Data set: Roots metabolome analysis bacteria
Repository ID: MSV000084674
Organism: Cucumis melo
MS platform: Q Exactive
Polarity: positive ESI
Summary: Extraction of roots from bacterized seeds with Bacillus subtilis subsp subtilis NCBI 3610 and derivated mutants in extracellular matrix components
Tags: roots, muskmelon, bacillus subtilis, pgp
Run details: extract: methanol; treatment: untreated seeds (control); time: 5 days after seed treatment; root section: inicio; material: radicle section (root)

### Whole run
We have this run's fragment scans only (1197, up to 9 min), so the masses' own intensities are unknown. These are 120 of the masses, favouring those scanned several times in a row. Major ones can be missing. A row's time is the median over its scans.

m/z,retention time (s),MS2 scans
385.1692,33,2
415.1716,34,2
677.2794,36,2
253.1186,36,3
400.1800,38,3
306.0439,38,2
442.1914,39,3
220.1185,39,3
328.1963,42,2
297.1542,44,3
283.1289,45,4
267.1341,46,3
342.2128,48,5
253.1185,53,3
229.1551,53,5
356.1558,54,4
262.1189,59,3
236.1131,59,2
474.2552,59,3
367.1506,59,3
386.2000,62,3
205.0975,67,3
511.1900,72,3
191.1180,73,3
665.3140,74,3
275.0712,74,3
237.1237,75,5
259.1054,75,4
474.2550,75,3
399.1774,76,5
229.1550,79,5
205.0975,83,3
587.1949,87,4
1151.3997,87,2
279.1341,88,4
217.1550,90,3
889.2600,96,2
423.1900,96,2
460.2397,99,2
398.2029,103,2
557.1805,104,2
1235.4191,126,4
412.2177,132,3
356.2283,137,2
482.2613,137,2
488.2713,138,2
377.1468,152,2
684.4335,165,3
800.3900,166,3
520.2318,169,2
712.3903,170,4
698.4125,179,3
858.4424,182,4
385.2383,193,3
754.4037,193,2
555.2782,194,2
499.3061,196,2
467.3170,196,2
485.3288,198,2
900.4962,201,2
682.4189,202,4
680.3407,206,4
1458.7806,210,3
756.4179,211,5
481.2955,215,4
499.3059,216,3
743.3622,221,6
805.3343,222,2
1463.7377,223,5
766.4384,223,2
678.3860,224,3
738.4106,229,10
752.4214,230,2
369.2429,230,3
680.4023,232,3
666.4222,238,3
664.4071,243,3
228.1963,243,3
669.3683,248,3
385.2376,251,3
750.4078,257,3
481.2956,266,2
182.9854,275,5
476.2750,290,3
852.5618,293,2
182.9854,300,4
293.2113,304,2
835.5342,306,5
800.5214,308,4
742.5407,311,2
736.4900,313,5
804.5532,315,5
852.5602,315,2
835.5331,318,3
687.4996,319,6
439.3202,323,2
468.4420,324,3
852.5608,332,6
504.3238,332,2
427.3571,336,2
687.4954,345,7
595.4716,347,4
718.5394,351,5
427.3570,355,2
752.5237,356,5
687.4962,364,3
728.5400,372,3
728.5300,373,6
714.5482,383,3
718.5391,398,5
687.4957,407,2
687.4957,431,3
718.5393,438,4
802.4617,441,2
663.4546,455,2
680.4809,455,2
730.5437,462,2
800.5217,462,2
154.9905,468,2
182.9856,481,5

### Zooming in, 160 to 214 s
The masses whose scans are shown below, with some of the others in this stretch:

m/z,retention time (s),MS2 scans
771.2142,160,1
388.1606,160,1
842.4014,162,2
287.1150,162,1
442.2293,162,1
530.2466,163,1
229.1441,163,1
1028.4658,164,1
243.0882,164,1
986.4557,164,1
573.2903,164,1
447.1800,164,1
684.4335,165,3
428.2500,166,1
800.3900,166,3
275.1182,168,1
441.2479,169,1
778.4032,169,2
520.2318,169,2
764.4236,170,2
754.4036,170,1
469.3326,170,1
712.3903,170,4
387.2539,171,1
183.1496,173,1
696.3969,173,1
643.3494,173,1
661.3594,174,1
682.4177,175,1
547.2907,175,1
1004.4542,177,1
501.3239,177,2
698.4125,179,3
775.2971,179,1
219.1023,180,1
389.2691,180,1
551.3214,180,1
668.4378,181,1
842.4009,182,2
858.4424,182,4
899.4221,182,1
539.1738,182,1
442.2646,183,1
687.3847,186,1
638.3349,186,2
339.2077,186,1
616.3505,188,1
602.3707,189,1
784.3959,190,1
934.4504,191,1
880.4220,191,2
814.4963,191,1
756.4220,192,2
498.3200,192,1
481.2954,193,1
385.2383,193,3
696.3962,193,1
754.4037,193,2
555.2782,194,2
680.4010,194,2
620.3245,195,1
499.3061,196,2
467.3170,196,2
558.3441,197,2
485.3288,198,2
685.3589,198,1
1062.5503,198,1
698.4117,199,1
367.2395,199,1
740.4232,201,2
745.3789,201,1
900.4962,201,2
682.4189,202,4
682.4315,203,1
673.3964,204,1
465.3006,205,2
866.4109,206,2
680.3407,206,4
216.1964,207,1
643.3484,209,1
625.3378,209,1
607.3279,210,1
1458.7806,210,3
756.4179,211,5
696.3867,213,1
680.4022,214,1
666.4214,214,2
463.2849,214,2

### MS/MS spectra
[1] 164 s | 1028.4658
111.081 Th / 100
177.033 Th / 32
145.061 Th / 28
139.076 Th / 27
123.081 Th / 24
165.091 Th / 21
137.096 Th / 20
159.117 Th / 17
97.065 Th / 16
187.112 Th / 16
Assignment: Low-mass fragments fit 159.117 C12H15+, 145.061 C5H9N2O3+, 137.096 C9H13O+, 123.081 C8H11O+, 111.081 C7H11O+.

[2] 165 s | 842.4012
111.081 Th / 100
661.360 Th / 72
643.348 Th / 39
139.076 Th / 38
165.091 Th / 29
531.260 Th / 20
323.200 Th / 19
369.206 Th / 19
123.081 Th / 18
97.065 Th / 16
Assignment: Low-mass fragments fit 165.091 C10H13O2+, 139.076 C8H11O2+, 123.081 C8H11O+, 111.081 C7H11O+, 97.065 C6H9O+.

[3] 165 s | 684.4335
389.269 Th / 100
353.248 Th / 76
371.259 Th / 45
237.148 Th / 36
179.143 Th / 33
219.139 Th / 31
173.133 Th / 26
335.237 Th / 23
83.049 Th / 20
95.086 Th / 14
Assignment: Assigned ions: 389.269 C24H37O4+, 371.259 C24H35O3+, 353.248 C24H33O2+, 179.143 C12H19O+. Ion C36H62NO11+, likely [M+NH4]+ of C36H58O11; structure open. Confidence 0.88.

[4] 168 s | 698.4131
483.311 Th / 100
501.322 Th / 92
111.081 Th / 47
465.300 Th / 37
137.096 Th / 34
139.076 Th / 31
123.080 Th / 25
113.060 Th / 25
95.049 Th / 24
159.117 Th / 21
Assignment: The ion is C36H60NO12+. Confidence 0.95. Likely class: Steroids and steroid derivatives.

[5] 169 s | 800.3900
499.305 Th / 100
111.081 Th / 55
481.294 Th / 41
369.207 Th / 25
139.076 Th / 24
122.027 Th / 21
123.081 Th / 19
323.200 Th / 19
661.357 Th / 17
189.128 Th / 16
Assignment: Assigned ions: 499.305 C30H43O6+, 481.294 C30H41O5+, 369.207 C23H29O4+, 139.076 C8H11O2+, 122.027 C3H8NO2S+, 111.081 C7H11O+. Ion C39H62NO14S+, likely [M+H]+ of C39H61NO14S; structure open. Confidence 0.74. Likely class: Steroids and steroid derivatives.
Possible structures for C39H61NO14S [M+H]+ (probability):
  CC1(C)C(=O)C(OC2OC(CO)C(O)C(O)C2O)CC2C1=CCC1C2(C)C(=O)CC2(C)C(C(C)(O)C(=O)CC(SCC(N)C(=O)O)C(C)(C)O)C(O)CC12C (in silico): 14%
  none of these: 86%

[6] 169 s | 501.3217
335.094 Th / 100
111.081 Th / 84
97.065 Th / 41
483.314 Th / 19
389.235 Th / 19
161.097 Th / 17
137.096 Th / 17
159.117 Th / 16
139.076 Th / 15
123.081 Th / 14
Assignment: Fragment formulas: 161.097 C11H13O+, 159.117 C12H15+, 139.076 C8H11O2+, 137.096 C9H13O+, 111.081 C7H11O+, 97.065 C6H9O+. The ion is C30H45O6+. Confidence 1.00. Likely class: Steroids and steroid derivatives. Possibly formed in the source.

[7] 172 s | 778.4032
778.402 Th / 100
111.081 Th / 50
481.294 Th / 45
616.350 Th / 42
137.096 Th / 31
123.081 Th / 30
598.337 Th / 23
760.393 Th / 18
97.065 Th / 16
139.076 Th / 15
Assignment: Assigned product ions: 616.350 C34H50NO9+, 481.294 C30H41O5+, 111.081 C7H11O+. Best ion formula, uncertain: C40H60NO14+. Confidence 0.58.

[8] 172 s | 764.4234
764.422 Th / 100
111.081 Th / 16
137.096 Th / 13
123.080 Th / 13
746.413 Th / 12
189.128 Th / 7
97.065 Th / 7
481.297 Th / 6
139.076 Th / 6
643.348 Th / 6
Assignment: Precursor loses H2O to 746.413. Low-mass fragments fit 123.080 C8H11O+, 111.081 C7H11O+, 97.065 C6H9O+.

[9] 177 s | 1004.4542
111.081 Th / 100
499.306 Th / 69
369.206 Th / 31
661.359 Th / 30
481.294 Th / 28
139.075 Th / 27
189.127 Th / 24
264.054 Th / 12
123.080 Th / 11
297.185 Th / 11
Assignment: Low-mass fragments fit 123.080 C8H11O+, 111.081 C7H11O+.

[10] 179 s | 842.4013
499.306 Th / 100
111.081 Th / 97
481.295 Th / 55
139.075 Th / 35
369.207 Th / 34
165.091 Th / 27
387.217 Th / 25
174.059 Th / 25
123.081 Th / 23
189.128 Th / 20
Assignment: Assigned ions: 499.306 C30H43O6+, 111.081 C7H11O+. Best ion formula, uncertain: C41H64NO15S+. Confidence 0.69.

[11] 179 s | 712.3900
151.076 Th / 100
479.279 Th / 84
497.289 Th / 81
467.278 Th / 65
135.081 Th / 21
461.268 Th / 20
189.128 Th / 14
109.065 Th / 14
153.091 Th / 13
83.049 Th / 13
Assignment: The ion is C36H58NO13+. This scan alone may not settle the call. Some main peaks are unassigned, so the spectrum may be mixed.

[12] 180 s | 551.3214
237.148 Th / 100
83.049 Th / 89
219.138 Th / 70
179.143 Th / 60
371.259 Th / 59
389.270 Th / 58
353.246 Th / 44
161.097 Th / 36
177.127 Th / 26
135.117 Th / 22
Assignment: Precursor loses C6H10O5 to 389.270, C6H12O6 to 371.259. Low-mass fragments fit 135.117 C10H15+, 83.049 C5H7O+.

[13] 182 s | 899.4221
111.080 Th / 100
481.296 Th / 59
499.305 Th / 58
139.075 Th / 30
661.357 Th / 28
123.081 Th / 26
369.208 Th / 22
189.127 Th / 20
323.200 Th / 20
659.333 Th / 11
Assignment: Low-mass fragments fit 123.081 C8H11O+, 111.080 C7H11O+.

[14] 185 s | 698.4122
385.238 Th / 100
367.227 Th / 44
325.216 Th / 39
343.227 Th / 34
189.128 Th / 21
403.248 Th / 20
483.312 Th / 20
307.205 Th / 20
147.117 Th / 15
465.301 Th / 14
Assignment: Assigned ions: 385.238 C24H33O4+, 367.227 C24H31O3+. Ion C36H60NO12+, likely [M+NH4]+ of C36H56O12; structure open. Confidence 1.00. Likely class: Steroids and steroid derivatives.
Possible structures for C36H56O12 [M+NH4]+ (probability):
  CC(C)(O)C=CC(O)C(C)(O)C1C(O)CC2(C)C3CC=C4C(CC(OC5OC(CO)C(O)C(O)C5O)C(=O)C4(C)C)C3(C)C(=O)CC12C (in silico): 11%
  CC1(C)C(=O)C(OC2OC(CO)C(O)C(O)C2O)CC2C1=CCC1C2(C)C(=O)CC2(C)C(C3(C)OC(C(C)(C)O)CC3O)C(O)CC12C: 6%
  CC(=CC1CC(C)(O)C2C(CC3(C)C4C(O)C=C5C(CC(OC6OC(CO)C(O)C(O)C6O)C(O)C5(C)C)C4(C)C(=O)CC23C)O1)CO: 4%
  none of these: 79%

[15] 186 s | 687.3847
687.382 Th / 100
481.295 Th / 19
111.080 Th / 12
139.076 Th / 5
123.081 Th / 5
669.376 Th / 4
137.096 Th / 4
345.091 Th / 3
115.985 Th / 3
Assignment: Precursor loses H2O to 669.376. Low-mass fragments fit 139.076 C8H11O2+, 111.080 C7H11O+.

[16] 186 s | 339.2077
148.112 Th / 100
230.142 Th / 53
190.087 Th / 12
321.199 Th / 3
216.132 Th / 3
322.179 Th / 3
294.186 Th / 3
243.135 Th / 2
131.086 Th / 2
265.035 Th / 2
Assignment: Peaks explained: 190.087 C11H12NO2+, 148.112 C10H14N+. Tentatively 2-amino-2-benzyl-1-(4-morpholin-4-ylphenyl)butan-1-one, CCC(N)(Cc1ccccc1)C(=O)c1ccc(N2CCOCC2)cc1 or a related isomer (C21H26N2O2, [M+H]+). Confidence 0.50. Likely class: Oxazinanes.
Possible structures for C21H26N2O2 [M+H]+ (probability):
  2-amino-2-benzyl-1-(4-morpholin-4-ylphenyl)butan-1-one, CCC(N)(Cc1ccccc1)C(=O)c1ccc(N2CCOCC2)cc1: 26%
  CC(N)(CCc1ccccc1)C(=O)c1ccc(N2CCOCC2)cc1 (in silico): 3%
  none of these: 71%

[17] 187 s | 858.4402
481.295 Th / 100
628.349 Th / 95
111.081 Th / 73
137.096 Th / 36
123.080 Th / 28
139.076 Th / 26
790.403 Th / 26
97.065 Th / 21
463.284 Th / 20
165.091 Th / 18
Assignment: Low-mass fragments fit 137.096 C9H13O+, 123.080 C8H11O+, 111.081 C7H11O+, 97.065 C6H9O+.

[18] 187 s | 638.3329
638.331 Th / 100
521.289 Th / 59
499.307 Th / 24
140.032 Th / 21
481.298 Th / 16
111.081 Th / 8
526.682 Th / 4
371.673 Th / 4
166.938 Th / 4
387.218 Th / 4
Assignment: Low-mass fragments fit 111.081 C7H11O+.

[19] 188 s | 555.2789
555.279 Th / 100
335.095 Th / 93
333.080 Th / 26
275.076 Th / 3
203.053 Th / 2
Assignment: Assigned ions: 335.095 C11H20NaO10+, 333.080 C11H18NaO10+. The ion is C26H44NaO11+. Confidence 0.93.

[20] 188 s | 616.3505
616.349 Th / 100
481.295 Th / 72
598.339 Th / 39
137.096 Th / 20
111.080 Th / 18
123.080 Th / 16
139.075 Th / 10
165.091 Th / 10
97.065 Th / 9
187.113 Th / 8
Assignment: Tentative formulas, best first: C34H50NO9+, score 0.67. If C34H50NO9+: peaks explained: 598.339 C34H48NO8+, 481.295 C30H41O5+, 137.096 C9H13O+, 111.080 C7H11O+. Precursor loses H2O to 598.339.

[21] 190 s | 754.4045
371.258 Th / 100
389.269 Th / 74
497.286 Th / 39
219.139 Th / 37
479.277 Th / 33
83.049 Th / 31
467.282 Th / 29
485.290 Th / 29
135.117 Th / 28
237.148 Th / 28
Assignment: Best ion formula, uncertain: C38H60NO14+. This scan alone may not settle the call. Confidence 0.71.

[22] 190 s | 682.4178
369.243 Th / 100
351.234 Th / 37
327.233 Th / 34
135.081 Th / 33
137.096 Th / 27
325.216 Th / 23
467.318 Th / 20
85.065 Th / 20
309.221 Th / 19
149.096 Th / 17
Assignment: Ion C36H60NO11+, likely [M+NH4]+ of C36H56O11; structure open. This scan alone may not settle the call. Confidence 0.90.

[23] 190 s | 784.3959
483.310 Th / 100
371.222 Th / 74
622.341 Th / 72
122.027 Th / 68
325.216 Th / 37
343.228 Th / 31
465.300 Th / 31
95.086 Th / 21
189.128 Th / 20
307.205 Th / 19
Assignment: Fragment formulas: 483.310 C30H43O5+, 371.222 C23H31O4+, 325.216 C22H29O2+, 122.027 C3H8NO2S+. Ion C39H62NO13S+, likely [M+H]+ of C39H61NO13S; structure open. Confidence 0.75.

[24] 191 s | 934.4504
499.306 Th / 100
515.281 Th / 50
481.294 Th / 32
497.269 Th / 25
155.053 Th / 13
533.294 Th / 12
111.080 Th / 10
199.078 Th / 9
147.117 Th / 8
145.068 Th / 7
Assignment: Low-mass fragments fit 147.117 C11H15+, 111.080 C7H11O+.

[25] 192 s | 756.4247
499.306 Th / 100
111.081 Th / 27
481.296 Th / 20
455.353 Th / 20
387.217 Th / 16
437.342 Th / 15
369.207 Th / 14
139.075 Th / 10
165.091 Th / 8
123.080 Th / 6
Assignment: Tentative formulas, best first: C42H63NO9P+, score 0.11. Low-mass fragments fit 123.080 C8H11O+, 111.081 C7H11O+.

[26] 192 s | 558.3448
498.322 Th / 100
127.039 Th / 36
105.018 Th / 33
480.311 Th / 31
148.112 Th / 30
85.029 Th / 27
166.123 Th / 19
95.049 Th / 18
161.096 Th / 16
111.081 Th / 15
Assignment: [M+H]+ of C32H47NO7; best candidate, uncertain: CC(=O)OC(C)(C)C=CC(=O)C(C)(O)C1C(O)CC2(C)C3CC=C4C(CC(N)C(=O)C4(C)C)C3(C)C(=O)CC12C. Confidence 0.62. Likely class: Steroids and steroid derivatives. This scan alone may not settle the call.
Possible structures for C32H47NO7 [M+H]+ (probability):
  CC(=O)OC(C)(C)C=CC(=O)C(C)(O)C1C(O)CC2(C)C3CC=C4C(CC(N)C(=O)C4(C)C)C3(C)C(=O)CC12C: 62%
  none of these: 38%

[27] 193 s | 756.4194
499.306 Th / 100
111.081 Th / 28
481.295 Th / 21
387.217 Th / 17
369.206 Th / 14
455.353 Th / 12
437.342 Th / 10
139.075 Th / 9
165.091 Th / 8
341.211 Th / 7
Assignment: Assigned ions: 499.306 C30H43O6+, 455.353 C30H47O3+, 437.342 C30H45O2+, 387.217 C23H31O5+, 369.206 C23H29O4+, 111.081 C7H11O+. Ion C38H62NO14+, likely [M+NH4]+ of C38H58O14; structure open. Confidence 0.72. Likely class: Steroids and steroid derivatives.
Possible structures for C38H58O14 [M+NH4]+ (probability):
  CC(=O)OC(C)(C)C=CC(=O)C(C)(O)C1C(O)CC2(C)C3C(O)C=C4C(CC(OC5OC(CO)C(O)C(O)C5O)C(O)C4(C)C)C3(C)C(=O)CC12C (in silico): 10%
  none of these: 90%

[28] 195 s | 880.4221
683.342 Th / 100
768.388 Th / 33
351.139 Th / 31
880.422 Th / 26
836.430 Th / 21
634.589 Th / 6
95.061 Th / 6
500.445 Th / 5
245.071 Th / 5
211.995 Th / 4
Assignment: Precursor loses CO2 to 836.430. Low-mass fragments fit 95.061 C5H7N2+.

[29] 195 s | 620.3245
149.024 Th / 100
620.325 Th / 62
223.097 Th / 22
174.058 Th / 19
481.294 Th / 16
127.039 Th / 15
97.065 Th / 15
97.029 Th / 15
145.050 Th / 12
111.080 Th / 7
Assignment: Best ion formula, uncertain: C33H50NO8S+. This scan alone may not settle the call. Confidence 0.74.

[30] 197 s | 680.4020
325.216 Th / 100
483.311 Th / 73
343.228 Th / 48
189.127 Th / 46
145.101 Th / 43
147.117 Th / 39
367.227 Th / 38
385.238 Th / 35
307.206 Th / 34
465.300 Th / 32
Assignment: Peaks explained: 483.311 C30H43O5+, 325.216 C22H29O2+. Ion C36H58NO11+, likely [M+NH4]+ of C36H54O11; structure open. Confidence 0.94. Likely class: Steroids and steroid derivatives.

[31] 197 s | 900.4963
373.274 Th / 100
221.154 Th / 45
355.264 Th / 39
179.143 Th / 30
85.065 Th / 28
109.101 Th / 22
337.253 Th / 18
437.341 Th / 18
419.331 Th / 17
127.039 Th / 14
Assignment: Assigned product ions: 373.274 C24H37O3+, 355.264 C24H35O2+, 221.154 C14H21O2+, 179.143 C12H19O+. Ion C45H74NO17+, likely [M+NH4]+ of C45H70O17; structure open. Confidence 0.86.

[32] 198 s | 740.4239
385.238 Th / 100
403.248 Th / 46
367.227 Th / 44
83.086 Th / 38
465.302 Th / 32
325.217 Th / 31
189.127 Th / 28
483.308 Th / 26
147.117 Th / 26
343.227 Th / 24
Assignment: Fragment formulas: 403.248 C24H35O5+, 385.238 C24H33O4+, 367.227 C24H31O3+. Ion C38H62NO13+, likely [M+NH4]+ of C38H58O13; structure open. Confidence 0.92. Likely class: Steroids and steroid derivatives.
Possible structures for C38H58O13 [M+NH4]+ (probability):
  CC(=O)OC(C)(C)C=CC(O)C(C)(O)C1C(O)CC2(C)C3CC=C4C(CC(OC5OC(CO)C(O)C(O)C5O)C(=O)C4(C)C)C3(C)C(=O)CC12C (in silico): 14%
  none of these: 86%

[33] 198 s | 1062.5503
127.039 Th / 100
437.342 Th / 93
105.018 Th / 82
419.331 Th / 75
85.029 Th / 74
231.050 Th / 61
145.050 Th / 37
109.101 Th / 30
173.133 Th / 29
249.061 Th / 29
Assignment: Fragments: 437.342 C30H45O2+, 419.331 C30H43O+, 127.039 C6H7O3+, 105.018 C3H5O4+. Ion C51H84NO22+, likely [M+NH4]+ of C51H80O22; structure open. Confidence 0.98. Likely class: Prenol lipids.

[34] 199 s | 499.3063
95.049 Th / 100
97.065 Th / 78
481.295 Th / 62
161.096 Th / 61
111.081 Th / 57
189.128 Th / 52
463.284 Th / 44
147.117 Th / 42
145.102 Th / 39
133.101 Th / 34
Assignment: Assigned product ions: 481.295 C30H41O5+, 97.065 C6H9O+, 95.049 C6H7O+. The ion is C30H43O6+. Confidence 1.00. Likely class: Steroids and steroid derivatives. Possibly formed in the source.

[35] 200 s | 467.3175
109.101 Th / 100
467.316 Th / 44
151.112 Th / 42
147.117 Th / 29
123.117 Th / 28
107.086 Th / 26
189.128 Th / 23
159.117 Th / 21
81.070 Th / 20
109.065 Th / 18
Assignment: Peaks explained: 189.128 C13H17O+, 151.112 C10H15O+, 147.117 C11H15+, 123.117 C9H15+, 109.101 C8H13+, 107.086 C8H11+. The ion is C30H43O4+. Possibly formed in the source. Confidence 0.97.

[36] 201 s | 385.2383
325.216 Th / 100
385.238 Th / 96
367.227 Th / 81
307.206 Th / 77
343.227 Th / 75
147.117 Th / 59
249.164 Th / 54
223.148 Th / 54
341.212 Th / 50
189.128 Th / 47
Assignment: Assigned product ions: 367.227 C24H31O3+, 343.227 C22H31O3+, 325.216 C22H29O2+, 307.206 C22H27O+. The ion is C24H33O4+. Confidence 1.00. Likely class: Steroids and steroid derivatives.

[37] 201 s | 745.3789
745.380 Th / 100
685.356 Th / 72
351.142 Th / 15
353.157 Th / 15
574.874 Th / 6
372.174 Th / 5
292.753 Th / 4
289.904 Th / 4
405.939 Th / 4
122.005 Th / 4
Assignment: Elutes with scan 32, and the two masses fit one molecule, C38H58O13, as [M+NH4]+ there and [M+Na]+ here. Peaks explained: 353.157 C16H26NaO7+, 351.142 C16H24NaO7+. Tentatively CC(=O)OC(C)(C)C=CC(=O)C(C)(O)C1C(O)CC2(C)C3CC=C4C(CC(OC5OC(CO)C(O)C(O)C5O)C(O)C4(C)C)C3(C)C(=O)CC12C or a related isomer (C38H58O13, [M+Na]+). Confidence 0.51. Likely class: Steroids and steroid derivatives.
Possible structures for C38H58O13 [M+Na]+ (probability):
  CC(=O)OC(C)(C)C=CC(=O)C(C)(O)C1C(O)CC2(C)C3CC=C4C(CC(OC5OC(CO)C(O)C(O)C5O)C(O)C4(C)C)C3(C)C(=O)CC12C: 37%
  CC(=O)OC(C)(C)C=CC(=O)C(C)(O)C1C(O)CC2(C)C3CC=C4C(CC(O)C(OC5OC(CO)C(O)C(O)C5O)C4(C)C)C3(C)C(=O)CC12C (in silico): 4%
  none of these: 59%

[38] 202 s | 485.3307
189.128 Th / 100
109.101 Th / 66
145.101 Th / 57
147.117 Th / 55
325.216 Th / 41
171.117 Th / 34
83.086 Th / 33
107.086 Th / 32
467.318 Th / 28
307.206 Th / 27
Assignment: Low-mass fragments fit 171.117 C13H15+, 147.117 C11H15+, 145.101 C11H13+, 109.101 C8H13+, 83.086 C6H11+.

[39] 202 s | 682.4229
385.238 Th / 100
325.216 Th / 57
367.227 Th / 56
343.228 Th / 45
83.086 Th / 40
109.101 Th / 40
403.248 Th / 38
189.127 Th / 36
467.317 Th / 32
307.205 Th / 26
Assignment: Tentative formulas, best first: C42H56N3O5+, score 0.10. Low-mass fragments fit 109.101 C8H13+, 83.086 C6H11+.

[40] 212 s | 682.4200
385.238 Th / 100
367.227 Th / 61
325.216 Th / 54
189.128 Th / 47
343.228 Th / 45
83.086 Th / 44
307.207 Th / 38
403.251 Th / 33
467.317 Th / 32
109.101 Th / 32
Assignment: Fragments: 385.238 C24H33O4+, 367.227 C24H31O3+, 325.216 C22H29O2+, 189.128 C13H17O+. Ion C36H60NO11+, likely [M+NH4]+ of C36H56O11; structure open. Confidence 0.98. Likely class: Steroids and steroid derivatives.

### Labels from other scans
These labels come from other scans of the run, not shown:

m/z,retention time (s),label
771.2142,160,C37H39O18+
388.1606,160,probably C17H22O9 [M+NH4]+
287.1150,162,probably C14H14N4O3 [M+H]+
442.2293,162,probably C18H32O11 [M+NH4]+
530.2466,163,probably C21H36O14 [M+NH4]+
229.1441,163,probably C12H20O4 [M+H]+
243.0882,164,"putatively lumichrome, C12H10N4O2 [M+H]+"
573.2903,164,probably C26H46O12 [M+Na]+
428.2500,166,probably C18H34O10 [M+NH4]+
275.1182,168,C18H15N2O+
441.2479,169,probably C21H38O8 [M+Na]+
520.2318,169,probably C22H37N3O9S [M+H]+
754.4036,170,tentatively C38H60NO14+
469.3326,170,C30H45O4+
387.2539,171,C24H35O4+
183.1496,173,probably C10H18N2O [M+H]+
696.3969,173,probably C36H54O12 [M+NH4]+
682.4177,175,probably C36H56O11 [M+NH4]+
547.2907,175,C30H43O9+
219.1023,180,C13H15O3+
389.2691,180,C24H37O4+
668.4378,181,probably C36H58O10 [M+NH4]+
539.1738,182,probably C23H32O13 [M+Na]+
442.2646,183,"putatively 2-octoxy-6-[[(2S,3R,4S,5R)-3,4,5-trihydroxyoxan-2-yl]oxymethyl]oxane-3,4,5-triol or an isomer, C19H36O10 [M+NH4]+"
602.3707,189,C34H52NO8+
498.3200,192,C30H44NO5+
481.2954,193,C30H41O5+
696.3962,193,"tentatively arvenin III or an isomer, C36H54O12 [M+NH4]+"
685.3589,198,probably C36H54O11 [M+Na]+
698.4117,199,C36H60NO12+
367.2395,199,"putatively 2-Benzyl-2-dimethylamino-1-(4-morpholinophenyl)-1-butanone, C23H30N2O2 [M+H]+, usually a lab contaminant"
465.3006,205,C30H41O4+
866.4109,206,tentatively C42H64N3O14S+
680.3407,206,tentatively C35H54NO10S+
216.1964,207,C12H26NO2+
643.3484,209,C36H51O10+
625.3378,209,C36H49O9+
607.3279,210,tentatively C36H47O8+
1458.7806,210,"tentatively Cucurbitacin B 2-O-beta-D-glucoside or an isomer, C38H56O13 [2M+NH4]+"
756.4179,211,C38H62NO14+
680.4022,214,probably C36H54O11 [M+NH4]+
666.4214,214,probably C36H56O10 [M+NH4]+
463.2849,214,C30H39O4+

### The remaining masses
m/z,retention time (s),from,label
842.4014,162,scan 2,not assigned
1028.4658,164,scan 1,not assigned
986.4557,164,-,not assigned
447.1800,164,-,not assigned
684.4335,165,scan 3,probably C36H58O11 [M+NH4]+
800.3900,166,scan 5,probably C39H61NO14S [M+H]+
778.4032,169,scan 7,tentatively C40H60NO14+
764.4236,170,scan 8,not assigned
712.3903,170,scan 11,probably C36H58NO13+ (the spectrum may be mixed)
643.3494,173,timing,probably [M+H-2H2O]+ of the molecule that gives 696.3969 (C36H54O12)
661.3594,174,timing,probably [M+H-H2O]+ of the molecule that gives 696.3969 (C36H54O12)
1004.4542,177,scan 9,not assigned
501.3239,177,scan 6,C30H45O6+
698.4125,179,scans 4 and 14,probably C36H56O12 [M+NH4]+
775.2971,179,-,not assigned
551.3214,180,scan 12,not assigned
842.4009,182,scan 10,tentatively C41H64NO15S+
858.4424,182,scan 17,not assigned
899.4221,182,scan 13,not assigned
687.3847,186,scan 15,not assigned
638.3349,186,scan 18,not assigned
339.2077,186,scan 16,"tentatively 2-amino-2-benzyl-1-(4-morpholin-4-ylphenyl)butan-1-one or an isomer, C21H26N2O2 [M+H]+"
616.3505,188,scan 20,not assigned
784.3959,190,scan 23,probably C39H61NO13S [M+H]+
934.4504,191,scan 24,not assigned
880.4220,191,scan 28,not assigned
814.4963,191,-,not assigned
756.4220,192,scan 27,probably C38H58O14 [M+NH4]+
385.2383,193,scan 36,C24H33O4+
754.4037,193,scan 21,tentatively C38H60NO14+
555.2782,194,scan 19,C26H44NaO11+
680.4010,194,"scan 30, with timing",probably [M+NH4]+ of the molecule that gives 685.3589 (C36H54O11)
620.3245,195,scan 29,tentatively C33H50NO8S+
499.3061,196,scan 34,C30H43O6+
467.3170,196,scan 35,C30H43O4+
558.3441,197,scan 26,"tentatively CC(=O)OC(C)(C)C=CC(=O)C(C)(O)C1C(O)CC2(C)C3CC=C4C(CC(N)C(=O)C4(C)C)C3(C)C(=O)CC12C, C32H47NO7 [M+H]+"
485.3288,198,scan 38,not assigned
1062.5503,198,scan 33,probably C51H80O22 [M+NH4]+
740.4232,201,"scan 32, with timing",probably [M+NH4]+ of the molecule that gives 745.3789 (C38H58O13)
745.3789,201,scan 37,"tentatively CC(=O)OC(C)(C)C=CC(=O)C(C)(O)C1C(O)CC2(C)C3CC=C4C(CC(OC5OC(CO)C(O)C(O)C5O)C(O)C4(C)C)C3(C)C(=O)CC12C or an isomer, C38H58O13 [M+Na]+"
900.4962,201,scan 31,probably C45H70O17 [M+NH4]+
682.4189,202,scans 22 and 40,probably C36H56O11 [M+NH4]+
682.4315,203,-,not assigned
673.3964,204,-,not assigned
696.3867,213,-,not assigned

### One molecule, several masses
- At 173 s, 3 masses probably come from one molecule, C36H54O12: 696.3969 [M+NH4]+, 661.3594 [M+H-H2O]+ and 643.3494 [M+H-2H2O]+.
- At 198 s, 2 masses probably come from one molecule, C36H54O11: 685.3589 [M+Na]+ and 680.4010 [M+NH4]+.
- At 201 s, 2 masses probably come from one molecule, tentatively CC(=O)OC(C)(C)C=CC(=O)C(C)(O)C1C(O)CC2(C)C3CC=C4C(CC(OC5OC(CO)C(O)C(O)C5O)C(O)C4(C)C)C3(C)C(=O)CC12C or an isomer (C38H58O13): 745.3789 [M+Na]+ and 740.4232 [M+NH4]+.